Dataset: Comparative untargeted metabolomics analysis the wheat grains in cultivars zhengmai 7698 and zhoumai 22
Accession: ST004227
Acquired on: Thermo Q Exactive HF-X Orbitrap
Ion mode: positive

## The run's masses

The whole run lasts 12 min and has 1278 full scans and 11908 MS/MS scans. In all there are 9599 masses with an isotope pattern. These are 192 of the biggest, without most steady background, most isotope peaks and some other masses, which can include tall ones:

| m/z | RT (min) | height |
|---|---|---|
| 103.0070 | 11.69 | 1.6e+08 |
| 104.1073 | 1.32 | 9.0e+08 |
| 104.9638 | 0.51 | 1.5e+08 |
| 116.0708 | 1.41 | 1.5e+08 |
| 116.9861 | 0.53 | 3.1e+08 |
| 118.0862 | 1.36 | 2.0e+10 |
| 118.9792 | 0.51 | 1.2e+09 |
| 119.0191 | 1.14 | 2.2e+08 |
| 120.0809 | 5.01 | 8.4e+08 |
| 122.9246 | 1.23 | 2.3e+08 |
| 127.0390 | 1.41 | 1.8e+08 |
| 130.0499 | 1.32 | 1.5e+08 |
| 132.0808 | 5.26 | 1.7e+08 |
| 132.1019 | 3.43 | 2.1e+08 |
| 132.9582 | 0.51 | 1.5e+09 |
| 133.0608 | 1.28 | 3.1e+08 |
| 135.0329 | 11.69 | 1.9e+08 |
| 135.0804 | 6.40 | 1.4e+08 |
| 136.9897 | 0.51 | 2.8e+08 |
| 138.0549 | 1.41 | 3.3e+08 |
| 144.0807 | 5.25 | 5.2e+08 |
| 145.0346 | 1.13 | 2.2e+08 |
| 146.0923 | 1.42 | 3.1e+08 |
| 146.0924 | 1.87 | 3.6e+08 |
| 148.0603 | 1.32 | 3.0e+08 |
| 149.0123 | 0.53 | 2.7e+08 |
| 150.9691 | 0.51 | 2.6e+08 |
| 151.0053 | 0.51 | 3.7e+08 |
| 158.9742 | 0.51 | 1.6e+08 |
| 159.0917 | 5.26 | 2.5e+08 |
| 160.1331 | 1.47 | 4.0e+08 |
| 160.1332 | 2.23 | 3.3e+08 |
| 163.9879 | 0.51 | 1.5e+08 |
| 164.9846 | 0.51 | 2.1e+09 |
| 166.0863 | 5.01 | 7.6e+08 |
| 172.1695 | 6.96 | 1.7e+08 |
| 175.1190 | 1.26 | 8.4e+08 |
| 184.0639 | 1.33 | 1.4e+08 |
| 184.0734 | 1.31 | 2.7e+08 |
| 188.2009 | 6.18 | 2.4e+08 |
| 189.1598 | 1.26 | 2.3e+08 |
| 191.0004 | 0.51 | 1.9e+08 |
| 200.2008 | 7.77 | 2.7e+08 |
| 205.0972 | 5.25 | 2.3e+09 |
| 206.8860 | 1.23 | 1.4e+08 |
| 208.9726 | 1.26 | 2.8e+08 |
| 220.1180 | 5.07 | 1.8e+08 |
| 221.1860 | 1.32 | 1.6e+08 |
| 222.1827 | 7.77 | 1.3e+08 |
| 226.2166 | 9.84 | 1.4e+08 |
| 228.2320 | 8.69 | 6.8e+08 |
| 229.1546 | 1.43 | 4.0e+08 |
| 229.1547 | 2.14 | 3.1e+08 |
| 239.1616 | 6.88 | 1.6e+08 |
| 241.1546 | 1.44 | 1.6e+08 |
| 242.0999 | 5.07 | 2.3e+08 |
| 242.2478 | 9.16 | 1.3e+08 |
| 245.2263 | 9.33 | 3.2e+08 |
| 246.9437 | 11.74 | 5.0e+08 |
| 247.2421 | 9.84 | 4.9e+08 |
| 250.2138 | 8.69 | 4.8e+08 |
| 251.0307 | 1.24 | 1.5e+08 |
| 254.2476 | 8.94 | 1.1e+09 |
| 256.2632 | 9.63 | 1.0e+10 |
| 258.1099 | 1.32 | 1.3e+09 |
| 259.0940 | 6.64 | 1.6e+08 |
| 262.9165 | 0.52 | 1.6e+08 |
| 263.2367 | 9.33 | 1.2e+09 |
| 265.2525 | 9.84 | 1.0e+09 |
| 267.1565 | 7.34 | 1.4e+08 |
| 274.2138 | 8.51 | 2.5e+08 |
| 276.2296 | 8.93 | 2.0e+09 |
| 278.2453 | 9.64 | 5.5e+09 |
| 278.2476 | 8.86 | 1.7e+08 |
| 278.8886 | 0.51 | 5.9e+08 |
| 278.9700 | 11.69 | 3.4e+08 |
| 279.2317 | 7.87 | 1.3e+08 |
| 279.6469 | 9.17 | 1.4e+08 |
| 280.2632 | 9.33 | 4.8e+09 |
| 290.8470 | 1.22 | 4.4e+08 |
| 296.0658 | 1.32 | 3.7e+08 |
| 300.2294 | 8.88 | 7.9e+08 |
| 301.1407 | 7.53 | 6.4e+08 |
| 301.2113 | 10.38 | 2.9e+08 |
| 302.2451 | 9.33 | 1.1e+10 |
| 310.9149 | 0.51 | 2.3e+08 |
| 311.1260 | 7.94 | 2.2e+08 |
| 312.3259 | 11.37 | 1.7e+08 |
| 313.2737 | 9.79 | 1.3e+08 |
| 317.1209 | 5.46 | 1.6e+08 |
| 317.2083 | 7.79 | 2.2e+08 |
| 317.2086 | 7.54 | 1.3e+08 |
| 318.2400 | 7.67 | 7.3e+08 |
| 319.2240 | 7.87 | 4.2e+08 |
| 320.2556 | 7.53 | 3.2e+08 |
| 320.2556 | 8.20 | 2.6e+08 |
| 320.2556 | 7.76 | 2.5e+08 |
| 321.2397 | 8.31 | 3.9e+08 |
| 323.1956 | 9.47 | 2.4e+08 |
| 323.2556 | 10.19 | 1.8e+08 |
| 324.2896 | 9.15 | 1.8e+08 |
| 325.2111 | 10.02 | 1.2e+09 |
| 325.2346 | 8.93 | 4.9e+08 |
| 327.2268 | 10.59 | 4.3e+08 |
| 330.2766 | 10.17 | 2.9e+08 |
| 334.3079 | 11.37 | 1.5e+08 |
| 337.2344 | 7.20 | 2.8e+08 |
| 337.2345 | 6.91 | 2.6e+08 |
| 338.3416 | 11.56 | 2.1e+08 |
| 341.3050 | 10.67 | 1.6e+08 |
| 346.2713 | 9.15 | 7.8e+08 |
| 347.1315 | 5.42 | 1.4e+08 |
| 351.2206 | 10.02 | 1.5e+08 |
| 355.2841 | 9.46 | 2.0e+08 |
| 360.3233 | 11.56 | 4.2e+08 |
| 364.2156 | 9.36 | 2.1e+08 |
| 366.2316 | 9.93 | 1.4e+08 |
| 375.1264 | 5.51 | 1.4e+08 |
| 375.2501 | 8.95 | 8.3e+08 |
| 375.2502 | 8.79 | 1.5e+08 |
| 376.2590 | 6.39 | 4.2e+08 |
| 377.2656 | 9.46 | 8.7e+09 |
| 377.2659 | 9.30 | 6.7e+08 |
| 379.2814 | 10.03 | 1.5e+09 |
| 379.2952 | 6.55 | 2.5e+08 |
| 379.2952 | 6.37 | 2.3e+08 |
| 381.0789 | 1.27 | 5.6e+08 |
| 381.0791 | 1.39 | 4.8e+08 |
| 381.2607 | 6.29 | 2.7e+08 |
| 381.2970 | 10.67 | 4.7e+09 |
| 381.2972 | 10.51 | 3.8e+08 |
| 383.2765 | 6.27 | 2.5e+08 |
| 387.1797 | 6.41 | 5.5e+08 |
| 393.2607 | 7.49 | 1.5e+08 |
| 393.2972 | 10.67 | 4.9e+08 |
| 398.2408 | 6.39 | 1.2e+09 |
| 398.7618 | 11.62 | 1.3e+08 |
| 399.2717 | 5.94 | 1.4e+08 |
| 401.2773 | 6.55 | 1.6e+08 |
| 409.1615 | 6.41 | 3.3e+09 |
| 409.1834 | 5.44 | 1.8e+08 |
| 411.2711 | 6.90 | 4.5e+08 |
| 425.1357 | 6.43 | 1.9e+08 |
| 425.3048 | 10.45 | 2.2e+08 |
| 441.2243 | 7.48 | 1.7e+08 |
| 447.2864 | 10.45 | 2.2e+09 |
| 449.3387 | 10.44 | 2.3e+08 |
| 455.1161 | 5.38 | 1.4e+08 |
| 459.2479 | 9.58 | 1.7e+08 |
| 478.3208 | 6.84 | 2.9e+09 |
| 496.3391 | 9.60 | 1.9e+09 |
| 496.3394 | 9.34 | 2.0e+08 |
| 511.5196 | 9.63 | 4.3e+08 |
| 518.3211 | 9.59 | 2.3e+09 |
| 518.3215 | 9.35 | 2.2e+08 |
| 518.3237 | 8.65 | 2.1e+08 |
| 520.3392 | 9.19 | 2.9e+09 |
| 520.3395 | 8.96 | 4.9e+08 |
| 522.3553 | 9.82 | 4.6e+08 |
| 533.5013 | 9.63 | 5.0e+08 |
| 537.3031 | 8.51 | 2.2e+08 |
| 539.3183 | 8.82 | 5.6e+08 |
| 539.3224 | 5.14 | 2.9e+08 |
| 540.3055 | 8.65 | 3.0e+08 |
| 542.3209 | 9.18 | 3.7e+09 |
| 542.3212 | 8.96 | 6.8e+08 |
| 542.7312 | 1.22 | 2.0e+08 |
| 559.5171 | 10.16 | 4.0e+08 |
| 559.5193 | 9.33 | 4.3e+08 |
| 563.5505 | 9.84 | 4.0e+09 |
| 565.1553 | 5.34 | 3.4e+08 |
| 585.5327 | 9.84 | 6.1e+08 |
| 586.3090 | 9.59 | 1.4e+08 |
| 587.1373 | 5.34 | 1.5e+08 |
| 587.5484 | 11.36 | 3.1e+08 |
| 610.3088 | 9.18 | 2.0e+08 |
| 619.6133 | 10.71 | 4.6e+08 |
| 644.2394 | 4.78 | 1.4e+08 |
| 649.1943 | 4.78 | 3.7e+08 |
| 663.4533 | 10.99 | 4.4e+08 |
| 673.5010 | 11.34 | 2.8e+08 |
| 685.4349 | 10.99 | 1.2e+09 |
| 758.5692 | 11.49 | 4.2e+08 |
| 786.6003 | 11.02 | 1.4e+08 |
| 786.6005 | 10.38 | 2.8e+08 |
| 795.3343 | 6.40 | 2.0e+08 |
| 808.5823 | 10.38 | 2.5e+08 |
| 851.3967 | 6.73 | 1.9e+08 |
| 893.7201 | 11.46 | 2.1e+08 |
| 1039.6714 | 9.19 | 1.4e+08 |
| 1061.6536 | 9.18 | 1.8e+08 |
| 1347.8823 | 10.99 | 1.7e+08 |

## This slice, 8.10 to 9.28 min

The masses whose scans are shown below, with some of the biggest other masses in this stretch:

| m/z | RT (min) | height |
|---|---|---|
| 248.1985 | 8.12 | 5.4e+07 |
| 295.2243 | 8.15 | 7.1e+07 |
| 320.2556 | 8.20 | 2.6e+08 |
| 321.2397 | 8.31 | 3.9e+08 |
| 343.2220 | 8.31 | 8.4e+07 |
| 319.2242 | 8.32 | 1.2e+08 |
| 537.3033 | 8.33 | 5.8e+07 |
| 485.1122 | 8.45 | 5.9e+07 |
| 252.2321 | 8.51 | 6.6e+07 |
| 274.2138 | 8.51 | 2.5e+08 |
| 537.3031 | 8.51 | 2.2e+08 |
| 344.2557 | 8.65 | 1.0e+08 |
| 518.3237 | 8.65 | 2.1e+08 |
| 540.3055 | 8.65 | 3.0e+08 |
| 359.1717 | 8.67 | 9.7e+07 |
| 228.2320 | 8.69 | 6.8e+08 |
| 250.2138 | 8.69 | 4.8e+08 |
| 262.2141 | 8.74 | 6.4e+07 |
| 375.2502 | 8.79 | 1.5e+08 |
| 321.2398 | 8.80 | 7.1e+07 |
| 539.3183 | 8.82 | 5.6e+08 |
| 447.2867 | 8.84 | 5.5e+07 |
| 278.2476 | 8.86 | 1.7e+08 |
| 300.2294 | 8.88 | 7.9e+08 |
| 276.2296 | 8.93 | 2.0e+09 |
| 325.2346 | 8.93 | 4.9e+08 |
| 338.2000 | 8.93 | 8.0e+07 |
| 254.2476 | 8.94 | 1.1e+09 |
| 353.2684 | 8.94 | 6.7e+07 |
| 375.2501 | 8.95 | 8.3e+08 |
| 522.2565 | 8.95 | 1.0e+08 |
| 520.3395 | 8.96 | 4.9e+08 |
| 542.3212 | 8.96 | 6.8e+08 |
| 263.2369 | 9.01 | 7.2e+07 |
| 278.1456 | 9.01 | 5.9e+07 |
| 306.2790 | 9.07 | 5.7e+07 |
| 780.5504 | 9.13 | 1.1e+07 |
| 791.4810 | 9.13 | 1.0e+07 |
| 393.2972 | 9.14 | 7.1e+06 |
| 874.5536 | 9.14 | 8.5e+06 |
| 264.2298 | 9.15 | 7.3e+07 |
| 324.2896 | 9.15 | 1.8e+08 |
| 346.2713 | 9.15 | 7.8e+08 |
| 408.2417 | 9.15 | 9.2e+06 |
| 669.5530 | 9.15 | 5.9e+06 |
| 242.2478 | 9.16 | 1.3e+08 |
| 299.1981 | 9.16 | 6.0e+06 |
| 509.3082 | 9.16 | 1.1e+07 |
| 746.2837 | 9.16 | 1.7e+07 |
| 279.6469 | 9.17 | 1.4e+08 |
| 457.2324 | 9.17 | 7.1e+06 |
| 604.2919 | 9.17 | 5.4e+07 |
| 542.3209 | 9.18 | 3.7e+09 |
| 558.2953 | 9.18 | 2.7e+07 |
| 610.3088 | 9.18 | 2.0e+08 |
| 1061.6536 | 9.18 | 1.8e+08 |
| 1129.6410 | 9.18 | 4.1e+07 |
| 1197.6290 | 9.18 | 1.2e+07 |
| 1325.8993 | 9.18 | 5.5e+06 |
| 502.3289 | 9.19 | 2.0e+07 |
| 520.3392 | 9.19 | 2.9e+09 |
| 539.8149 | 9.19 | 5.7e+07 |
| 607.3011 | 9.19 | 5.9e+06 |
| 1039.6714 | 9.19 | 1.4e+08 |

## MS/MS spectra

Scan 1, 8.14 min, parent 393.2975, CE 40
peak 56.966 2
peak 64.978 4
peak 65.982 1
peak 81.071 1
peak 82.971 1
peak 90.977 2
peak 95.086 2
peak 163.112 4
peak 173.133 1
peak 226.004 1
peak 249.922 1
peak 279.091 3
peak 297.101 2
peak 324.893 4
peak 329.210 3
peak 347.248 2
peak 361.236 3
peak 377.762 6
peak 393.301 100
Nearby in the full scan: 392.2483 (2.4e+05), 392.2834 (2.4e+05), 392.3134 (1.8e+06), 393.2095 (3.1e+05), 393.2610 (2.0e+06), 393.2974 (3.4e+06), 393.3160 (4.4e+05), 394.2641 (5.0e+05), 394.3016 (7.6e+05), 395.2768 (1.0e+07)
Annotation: Fragments with one fitting formula: 173.133 C13H17+, 163.112 C11H15O+, 95.086 C7H11+.

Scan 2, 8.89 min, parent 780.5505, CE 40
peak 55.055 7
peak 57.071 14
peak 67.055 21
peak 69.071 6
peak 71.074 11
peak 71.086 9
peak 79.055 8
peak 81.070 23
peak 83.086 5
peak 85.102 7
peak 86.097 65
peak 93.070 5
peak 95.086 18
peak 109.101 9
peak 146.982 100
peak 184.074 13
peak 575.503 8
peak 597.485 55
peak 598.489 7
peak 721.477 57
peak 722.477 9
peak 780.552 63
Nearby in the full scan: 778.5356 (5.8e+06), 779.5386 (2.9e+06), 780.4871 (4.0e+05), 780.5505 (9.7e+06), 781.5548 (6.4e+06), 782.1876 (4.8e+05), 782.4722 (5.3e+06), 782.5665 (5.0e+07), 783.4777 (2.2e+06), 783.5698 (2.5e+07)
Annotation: Likely formula C42H80NO8P ([M+Na]+, ion C42H80NNaO8P+). Class: Glycerophospholipids.

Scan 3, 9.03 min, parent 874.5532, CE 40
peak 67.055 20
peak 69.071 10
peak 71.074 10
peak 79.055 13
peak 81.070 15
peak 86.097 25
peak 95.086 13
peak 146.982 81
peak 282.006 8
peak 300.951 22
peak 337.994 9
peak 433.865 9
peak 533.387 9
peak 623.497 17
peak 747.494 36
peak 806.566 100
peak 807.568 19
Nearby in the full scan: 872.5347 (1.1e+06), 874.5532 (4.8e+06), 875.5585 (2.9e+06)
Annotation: Fragments with one fitting formula: 95.086 C7H11+, 86.097 C5H12N+, 81.070 C6H9+, 79.055 C6H7+, 67.055 C5H7+.

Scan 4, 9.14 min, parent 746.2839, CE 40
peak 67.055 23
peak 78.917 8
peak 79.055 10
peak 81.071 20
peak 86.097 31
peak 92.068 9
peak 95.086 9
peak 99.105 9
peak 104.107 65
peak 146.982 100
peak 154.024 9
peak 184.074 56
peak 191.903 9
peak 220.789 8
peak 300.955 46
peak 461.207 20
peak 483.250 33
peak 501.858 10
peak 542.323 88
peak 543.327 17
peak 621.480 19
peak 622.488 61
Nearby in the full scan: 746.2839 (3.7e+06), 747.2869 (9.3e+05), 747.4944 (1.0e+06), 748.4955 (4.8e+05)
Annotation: Fragments with one fitting formula: 104.107 C5H14NO+, 86.097 C5H12N+, 81.071 C6H9+, 79.055 C6H7+, 67.055 C5H7+.

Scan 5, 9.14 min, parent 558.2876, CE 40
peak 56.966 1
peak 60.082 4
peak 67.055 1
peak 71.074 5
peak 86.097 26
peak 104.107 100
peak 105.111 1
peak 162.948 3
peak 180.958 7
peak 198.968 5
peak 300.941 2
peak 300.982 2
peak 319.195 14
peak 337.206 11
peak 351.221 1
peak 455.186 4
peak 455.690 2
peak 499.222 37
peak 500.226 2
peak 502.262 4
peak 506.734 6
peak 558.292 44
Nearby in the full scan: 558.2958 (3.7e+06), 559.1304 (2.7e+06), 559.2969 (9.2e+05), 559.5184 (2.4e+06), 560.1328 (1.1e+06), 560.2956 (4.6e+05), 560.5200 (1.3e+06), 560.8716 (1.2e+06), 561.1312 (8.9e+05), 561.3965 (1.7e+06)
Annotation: Fragments with one fitting formula: 104.107 C5H14NO+, 86.097 C5H12N+.

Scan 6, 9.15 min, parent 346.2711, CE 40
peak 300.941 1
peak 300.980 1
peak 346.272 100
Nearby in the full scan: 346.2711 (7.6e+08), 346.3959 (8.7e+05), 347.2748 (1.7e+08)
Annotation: The ion is C20H37NNaO2+. Another ion of the same compound would help confirm this.

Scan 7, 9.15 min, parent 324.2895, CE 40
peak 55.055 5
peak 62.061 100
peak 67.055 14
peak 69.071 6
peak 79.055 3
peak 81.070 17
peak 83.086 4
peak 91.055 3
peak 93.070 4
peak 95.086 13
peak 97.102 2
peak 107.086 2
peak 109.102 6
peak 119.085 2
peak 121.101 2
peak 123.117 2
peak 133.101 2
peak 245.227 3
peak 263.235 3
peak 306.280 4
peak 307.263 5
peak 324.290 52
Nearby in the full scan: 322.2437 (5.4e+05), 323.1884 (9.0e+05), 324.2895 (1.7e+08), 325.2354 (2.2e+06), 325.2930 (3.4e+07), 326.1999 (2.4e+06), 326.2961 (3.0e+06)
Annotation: Appears at about the same time as scan 6, and the two masses fit one molecule, C20H37NO2, as [M+Na]+ there and [M+H]+ here. Lipid NAE 18:2 (C20H37NO2, [M+H]+); chains and positions are not fixed.

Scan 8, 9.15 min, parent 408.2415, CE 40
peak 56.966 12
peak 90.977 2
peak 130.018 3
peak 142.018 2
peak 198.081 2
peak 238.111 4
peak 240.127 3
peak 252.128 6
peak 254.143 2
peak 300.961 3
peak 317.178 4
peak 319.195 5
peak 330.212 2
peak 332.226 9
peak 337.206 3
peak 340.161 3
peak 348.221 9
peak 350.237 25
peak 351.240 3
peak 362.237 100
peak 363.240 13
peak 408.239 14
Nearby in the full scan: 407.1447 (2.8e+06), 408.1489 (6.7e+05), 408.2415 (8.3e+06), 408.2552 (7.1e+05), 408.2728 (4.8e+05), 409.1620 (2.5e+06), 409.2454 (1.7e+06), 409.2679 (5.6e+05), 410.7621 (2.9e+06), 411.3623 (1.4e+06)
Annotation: Losses from the precursor: CH2O2 to 362.237. Candidate ion formulas, none certain: C19H38NO6S+ 0.53. If right, neutral C19H37NO6S, [M+H]+.

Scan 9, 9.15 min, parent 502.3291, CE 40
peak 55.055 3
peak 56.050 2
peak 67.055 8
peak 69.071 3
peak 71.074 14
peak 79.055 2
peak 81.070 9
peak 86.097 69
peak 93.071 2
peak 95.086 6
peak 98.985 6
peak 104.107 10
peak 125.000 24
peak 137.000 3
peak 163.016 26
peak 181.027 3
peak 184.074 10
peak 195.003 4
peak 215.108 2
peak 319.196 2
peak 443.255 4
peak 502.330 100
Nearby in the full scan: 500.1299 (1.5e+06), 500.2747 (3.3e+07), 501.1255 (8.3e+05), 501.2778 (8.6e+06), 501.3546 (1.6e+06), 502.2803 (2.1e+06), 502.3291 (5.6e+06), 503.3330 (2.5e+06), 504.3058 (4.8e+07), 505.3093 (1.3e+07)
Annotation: Likely formula C26H48NO6P ([M+H]+, ion C26H49NO6P+). Class: Glycerophospholipids.

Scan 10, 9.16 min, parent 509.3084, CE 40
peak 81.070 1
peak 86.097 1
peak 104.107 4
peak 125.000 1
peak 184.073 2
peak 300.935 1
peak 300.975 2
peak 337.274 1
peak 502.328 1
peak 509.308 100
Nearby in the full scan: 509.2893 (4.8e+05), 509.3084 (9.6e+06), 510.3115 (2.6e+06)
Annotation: Fragments with one fitting formula: 104.107 C5H14NO+, 86.097 C5H12N+, 81.070 C6H9+.

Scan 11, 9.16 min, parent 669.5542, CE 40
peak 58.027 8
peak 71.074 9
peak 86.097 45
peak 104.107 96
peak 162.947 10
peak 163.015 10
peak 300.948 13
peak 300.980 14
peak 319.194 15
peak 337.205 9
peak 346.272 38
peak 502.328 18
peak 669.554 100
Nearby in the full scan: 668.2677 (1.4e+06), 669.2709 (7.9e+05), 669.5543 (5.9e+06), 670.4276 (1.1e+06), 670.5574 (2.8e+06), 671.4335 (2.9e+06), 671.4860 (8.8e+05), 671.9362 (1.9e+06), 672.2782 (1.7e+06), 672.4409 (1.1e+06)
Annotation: Appears at about the same time as scan 7, and the two masses fit one molecule, C20H37NO2, as [M+H]+ there and [2M+Na]+ here. Likely the lipid NAE 18:2 (C20H37NO2, [2M+Na]+). Another ion of the same compound would help confirm this.

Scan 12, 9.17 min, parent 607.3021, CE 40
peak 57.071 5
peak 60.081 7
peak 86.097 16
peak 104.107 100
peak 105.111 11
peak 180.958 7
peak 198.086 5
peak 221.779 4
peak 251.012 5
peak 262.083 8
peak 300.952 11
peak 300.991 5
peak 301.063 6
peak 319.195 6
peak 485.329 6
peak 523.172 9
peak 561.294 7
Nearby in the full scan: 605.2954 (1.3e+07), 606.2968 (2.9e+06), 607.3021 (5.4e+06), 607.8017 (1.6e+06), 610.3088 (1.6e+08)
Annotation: Fragments with one fitting formula: 104.107 C5H14NO+, 86.097 C5H12N+, 60.081 C3H10N+.

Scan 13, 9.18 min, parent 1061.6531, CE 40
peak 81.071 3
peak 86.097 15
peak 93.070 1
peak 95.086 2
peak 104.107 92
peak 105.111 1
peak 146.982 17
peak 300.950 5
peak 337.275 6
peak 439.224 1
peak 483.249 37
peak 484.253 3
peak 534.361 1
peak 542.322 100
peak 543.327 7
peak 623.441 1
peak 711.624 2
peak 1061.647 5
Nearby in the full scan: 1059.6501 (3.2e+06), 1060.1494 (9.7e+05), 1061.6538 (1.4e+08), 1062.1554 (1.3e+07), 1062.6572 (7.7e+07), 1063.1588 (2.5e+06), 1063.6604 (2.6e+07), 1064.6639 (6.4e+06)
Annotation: The ion is C52H100N2NaO14P2+. Class: Glycerophospholipids.

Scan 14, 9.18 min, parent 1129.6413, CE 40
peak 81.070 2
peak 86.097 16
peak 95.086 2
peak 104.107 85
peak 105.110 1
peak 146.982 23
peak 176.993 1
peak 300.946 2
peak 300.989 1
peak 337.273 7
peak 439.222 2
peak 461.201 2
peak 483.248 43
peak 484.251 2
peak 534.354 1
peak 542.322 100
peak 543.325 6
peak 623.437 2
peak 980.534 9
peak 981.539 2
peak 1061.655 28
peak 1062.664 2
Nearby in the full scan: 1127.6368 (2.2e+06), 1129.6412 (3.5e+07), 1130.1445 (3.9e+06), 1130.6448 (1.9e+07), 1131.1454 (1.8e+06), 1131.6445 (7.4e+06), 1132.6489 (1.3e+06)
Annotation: Fragments with one fitting formula: 104.107 C5H14NO+, 86.097 C5H12N+.

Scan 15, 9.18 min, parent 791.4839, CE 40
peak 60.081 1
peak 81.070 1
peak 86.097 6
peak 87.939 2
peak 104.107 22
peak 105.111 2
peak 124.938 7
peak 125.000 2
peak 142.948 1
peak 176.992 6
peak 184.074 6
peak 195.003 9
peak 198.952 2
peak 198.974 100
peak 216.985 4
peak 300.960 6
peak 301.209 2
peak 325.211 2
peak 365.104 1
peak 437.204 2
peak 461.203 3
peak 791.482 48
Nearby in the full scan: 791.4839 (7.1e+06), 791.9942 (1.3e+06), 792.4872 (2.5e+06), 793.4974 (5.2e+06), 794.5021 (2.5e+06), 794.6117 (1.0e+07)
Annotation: Fragments with one fitting formula: 104.107 C5H14NO+, 86.097 C5H12N+.

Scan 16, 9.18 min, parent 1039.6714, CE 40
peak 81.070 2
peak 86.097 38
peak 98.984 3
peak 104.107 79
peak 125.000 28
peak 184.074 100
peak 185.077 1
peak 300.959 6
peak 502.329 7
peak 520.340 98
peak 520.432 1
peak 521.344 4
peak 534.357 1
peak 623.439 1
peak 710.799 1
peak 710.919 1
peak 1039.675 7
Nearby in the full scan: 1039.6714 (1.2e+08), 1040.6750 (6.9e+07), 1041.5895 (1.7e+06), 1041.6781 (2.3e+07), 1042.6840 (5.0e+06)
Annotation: Ion formula probably C52H101N2O14P2+. Class: Glycerophospholipids.

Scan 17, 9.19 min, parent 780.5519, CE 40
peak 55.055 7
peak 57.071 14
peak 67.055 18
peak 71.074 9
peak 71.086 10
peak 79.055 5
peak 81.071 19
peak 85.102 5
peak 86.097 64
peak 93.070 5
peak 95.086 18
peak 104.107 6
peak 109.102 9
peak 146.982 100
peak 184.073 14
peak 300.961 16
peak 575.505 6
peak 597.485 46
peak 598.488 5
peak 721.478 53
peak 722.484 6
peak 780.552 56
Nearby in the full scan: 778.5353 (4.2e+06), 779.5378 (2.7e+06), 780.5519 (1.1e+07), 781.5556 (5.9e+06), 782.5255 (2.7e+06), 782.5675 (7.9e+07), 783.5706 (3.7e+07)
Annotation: Likely formula C42H80NO8P ([M+Na]+, ion C42H80NNaO8P+). Class: Glycerophospholipids.

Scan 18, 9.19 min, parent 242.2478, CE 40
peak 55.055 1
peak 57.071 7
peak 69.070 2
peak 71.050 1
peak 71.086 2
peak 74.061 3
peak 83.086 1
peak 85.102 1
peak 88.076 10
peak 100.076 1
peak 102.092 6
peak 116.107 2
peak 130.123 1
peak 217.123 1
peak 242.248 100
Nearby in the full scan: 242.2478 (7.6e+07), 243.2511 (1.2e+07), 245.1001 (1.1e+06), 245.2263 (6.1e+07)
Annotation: Tentatively Pentadecanamide, CCCCCCCCCCCCCCC(N)=O or a related isomer (C15H31NO, [M+H]+). Class: Fatty Acyls.
Chance of each structure for C15H31NO [M+H]+:
- Pentadecanamide, CCCCCCCCCCCCCCC(N)=O (29%)
- not listed (71%)

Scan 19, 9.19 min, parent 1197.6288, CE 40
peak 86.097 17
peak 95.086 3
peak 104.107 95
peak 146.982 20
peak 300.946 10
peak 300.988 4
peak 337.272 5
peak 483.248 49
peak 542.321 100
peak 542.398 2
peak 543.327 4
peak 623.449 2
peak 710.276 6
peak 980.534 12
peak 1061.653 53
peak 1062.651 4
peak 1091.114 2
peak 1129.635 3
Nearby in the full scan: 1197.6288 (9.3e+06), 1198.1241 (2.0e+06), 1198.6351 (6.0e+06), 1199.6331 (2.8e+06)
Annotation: Fragments with one fitting formula: 104.107 C5H14NO+, 86.097 C5H12N+.

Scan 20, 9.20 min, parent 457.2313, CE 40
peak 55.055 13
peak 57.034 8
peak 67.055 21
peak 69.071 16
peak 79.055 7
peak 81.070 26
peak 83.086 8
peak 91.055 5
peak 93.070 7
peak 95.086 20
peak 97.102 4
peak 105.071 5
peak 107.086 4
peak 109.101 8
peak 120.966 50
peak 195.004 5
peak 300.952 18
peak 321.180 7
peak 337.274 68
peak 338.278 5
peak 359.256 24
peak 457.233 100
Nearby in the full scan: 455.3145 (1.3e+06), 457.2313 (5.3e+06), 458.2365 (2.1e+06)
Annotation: Losses from the precursor: H3PO4 to 359.256. The ion is C21H39NaO7P+. Class: Glycerophospholipids.

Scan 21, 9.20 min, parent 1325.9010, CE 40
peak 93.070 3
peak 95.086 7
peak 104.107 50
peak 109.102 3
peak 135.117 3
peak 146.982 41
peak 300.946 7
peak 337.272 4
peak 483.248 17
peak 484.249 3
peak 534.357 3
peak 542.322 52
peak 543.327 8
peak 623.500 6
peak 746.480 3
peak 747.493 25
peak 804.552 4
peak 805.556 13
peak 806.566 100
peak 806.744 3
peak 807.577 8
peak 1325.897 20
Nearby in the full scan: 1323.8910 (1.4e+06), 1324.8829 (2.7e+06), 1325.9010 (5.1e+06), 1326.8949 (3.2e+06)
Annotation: Fragments with one fitting formula: 104.107 C5H14NO+, 95.086 C7H11+.

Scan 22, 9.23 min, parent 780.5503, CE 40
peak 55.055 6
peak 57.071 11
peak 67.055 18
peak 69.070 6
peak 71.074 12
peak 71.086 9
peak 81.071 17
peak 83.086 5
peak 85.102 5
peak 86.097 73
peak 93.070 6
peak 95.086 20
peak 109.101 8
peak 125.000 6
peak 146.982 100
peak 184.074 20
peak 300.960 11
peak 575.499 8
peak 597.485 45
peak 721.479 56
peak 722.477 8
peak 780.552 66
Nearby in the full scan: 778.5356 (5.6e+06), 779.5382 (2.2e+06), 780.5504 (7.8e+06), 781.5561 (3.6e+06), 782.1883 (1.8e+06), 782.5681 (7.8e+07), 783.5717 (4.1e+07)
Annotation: Losses from the precursor: C3H9N to 721.479. Likely formula C42H80NO8P ([M+Na]+, ion C42H80NNaO8P+). Class: Glycerophospholipids.

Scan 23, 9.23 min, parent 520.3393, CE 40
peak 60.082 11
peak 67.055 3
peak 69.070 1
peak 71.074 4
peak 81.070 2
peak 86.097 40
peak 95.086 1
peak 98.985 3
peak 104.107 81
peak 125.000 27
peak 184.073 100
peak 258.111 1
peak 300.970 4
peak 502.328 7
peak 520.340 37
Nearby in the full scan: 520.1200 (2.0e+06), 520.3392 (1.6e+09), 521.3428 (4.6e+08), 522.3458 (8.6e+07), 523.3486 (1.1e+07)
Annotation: Fragments are those of a lysophosphatidylcholine. Mass fits LPC 18:2, C26H50NO7P, as [M+H]+. Double-bond position and branching are not determined.

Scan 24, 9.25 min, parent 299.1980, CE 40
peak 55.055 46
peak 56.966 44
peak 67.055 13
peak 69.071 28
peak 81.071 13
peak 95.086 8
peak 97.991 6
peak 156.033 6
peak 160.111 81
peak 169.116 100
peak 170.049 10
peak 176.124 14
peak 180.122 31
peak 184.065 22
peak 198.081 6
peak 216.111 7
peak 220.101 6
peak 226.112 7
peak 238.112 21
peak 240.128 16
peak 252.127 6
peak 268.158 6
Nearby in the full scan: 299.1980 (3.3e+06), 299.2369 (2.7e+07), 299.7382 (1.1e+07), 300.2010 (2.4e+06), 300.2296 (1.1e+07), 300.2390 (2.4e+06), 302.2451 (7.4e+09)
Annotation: Fragments with one fitting formula: 95.086 C7H11+, 81.071 C6H9+, 69.071 C5H9+, 67.055 C5H7+. The spectrum may be mixed.

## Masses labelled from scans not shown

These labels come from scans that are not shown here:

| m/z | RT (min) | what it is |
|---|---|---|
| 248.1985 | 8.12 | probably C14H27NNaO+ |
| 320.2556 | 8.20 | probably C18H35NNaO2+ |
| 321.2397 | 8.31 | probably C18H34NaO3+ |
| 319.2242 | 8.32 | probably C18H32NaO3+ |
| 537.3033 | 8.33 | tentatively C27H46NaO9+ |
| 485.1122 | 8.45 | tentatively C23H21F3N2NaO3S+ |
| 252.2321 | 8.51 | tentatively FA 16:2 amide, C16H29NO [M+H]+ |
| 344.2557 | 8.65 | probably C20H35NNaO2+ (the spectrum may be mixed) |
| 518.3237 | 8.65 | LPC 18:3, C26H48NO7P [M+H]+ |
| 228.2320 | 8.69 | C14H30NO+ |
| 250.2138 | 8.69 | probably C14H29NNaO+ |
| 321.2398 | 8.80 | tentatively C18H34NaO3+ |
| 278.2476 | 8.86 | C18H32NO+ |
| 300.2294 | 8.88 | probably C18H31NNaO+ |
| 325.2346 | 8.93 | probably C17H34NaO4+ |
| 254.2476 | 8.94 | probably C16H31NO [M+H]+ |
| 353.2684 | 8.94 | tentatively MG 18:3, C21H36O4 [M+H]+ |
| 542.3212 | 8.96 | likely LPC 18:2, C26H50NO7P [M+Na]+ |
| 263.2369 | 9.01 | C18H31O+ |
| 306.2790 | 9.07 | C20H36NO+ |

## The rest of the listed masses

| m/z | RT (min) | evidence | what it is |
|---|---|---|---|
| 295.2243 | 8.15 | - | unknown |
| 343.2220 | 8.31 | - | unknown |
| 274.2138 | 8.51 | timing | probably [M+Na]+ of the molecule that gives 252.2321 (tentatively FA 16:2 amide) |
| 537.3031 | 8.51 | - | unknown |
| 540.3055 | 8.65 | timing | probably [M+Na]+ of the molecule that gives 518.3237 (LPC 18:3) |
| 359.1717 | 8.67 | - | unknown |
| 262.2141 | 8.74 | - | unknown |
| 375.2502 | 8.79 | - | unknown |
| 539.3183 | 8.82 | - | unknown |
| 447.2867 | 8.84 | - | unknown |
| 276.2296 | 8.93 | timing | probably [M+Na]+ of the molecule that gives 254.2476 (C16H31NO) |
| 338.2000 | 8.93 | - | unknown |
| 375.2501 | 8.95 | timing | probably [M+Na]+ of the molecule that gives 353.2684 (tentatively MG 18:3) |
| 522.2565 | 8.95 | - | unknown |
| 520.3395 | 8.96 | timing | probably [M+H]+ of the molecule that gives 542.3212 (likely LPC 18:2) |
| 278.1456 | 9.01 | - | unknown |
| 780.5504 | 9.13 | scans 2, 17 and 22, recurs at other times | probably C42H80NO8P [M+Na]+ (perhaps background, or a peak's tail) |
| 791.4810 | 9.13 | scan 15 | unknown |
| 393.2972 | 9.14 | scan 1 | unknown |
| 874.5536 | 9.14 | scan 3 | unknown |
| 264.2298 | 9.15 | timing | probably [M+Na]+ of the molecule that gives 242.2478 (tentatively Pentadecanamide or an isomer) |
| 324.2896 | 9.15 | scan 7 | NAE 18:2, C20H37NO2 [M+H]+ |
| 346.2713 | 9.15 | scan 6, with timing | probably [M+Na]+ of the molecule that gives 324.2896 (NAE 18:2) |
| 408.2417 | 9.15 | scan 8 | unknown |
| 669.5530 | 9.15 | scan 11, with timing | probably [2M+Na]+ of the molecule that gives 324.2896 (NAE 18:2) |
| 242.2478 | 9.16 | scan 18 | tentatively Pentadecanamide or an isomer, C15H31NO [M+H]+ |
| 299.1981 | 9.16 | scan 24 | unknown |
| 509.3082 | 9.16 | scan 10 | unknown |
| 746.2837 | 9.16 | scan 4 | unknown |
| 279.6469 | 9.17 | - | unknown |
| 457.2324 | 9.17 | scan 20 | C21H39NaO7P+ |
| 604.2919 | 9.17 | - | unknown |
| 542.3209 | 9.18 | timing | probably [M+Na]+ of the molecule that gives 520.3392 (LPC 18:2) |
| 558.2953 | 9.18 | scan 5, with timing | probably [M+K]+ of the molecule that gives 520.3392 (LPC 18:2) |
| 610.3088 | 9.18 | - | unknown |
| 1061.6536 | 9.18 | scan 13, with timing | probably [2M+Na]+ of the molecule that gives 520.3392 (LPC 18:2) |
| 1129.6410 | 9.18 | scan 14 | unknown |
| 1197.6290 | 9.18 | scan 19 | unknown |
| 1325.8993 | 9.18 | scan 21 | unknown |
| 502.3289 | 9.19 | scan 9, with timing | probably [M+H-H2O]+ of the molecule that gives 520.3392 (LPC 18:2) |
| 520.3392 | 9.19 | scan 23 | LPC 18:2, C26H50NO7P [M+H]+ |
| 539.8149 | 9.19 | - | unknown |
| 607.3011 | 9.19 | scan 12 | unknown |
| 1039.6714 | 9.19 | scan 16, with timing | probably [2M+H]+ of the molecule that gives 520.3392 (LPC 18:2) |

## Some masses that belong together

- At 8.51 min, 2 masses probably come from one molecule, tentatively FA 16:2 amide (C16H29NO): 252.2321 [M+H]+ and 274.2138 [M+Na]+.
- At 8.65 min, 2 masses probably come from one molecule, LPC 18:3 (C26H48NO7P): 518.3237 [M+H]+ and 540.3055 [M+Na]+.
- At 8.94 min, 2 masses probably come from one molecule, tentatively MG 18:3 (C21H36O4): 353.2684 [M+H]+ and 375.2501 [M+Na]+.
- At 8.94 min, 2 masses probably come from one molecule, C16H31NO: 254.2476 [M+H]+ and 276.2296 [M+Na]+.
- At 8.96 min, 2 masses probably come from one molecule, likely LPC 18:2 (C26H50NO7P): 542.3212 [M+Na]+ and 520.3395 [M+H]+.
- At 9.15 min, 3 masses probably come from one molecule, NAE 18:2 (C20H37NO2): 324.2896 [M+H]+, 346.2713 [M+Na]+ and 669.5530 [2M+Na]+.
- At 9.16 min, 2 masses probably come from one molecule, tentatively Pentadecanamide or an isomer (C15H31NO): 242.2478 [M+H]+ and 264.2298 [M+Na]+.
- At 9.19 min, 6 masses probably come from one molecule, LPC 18:2 (C26H50NO7P): 520.3392 [M+H]+, 542.3209 [M+Na]+, 558.2953 [M+K]+, 502.3289 [M+H-H2O]+, 1039.6714 [2M+H]+ and 1061.6536 [2M+Na]+.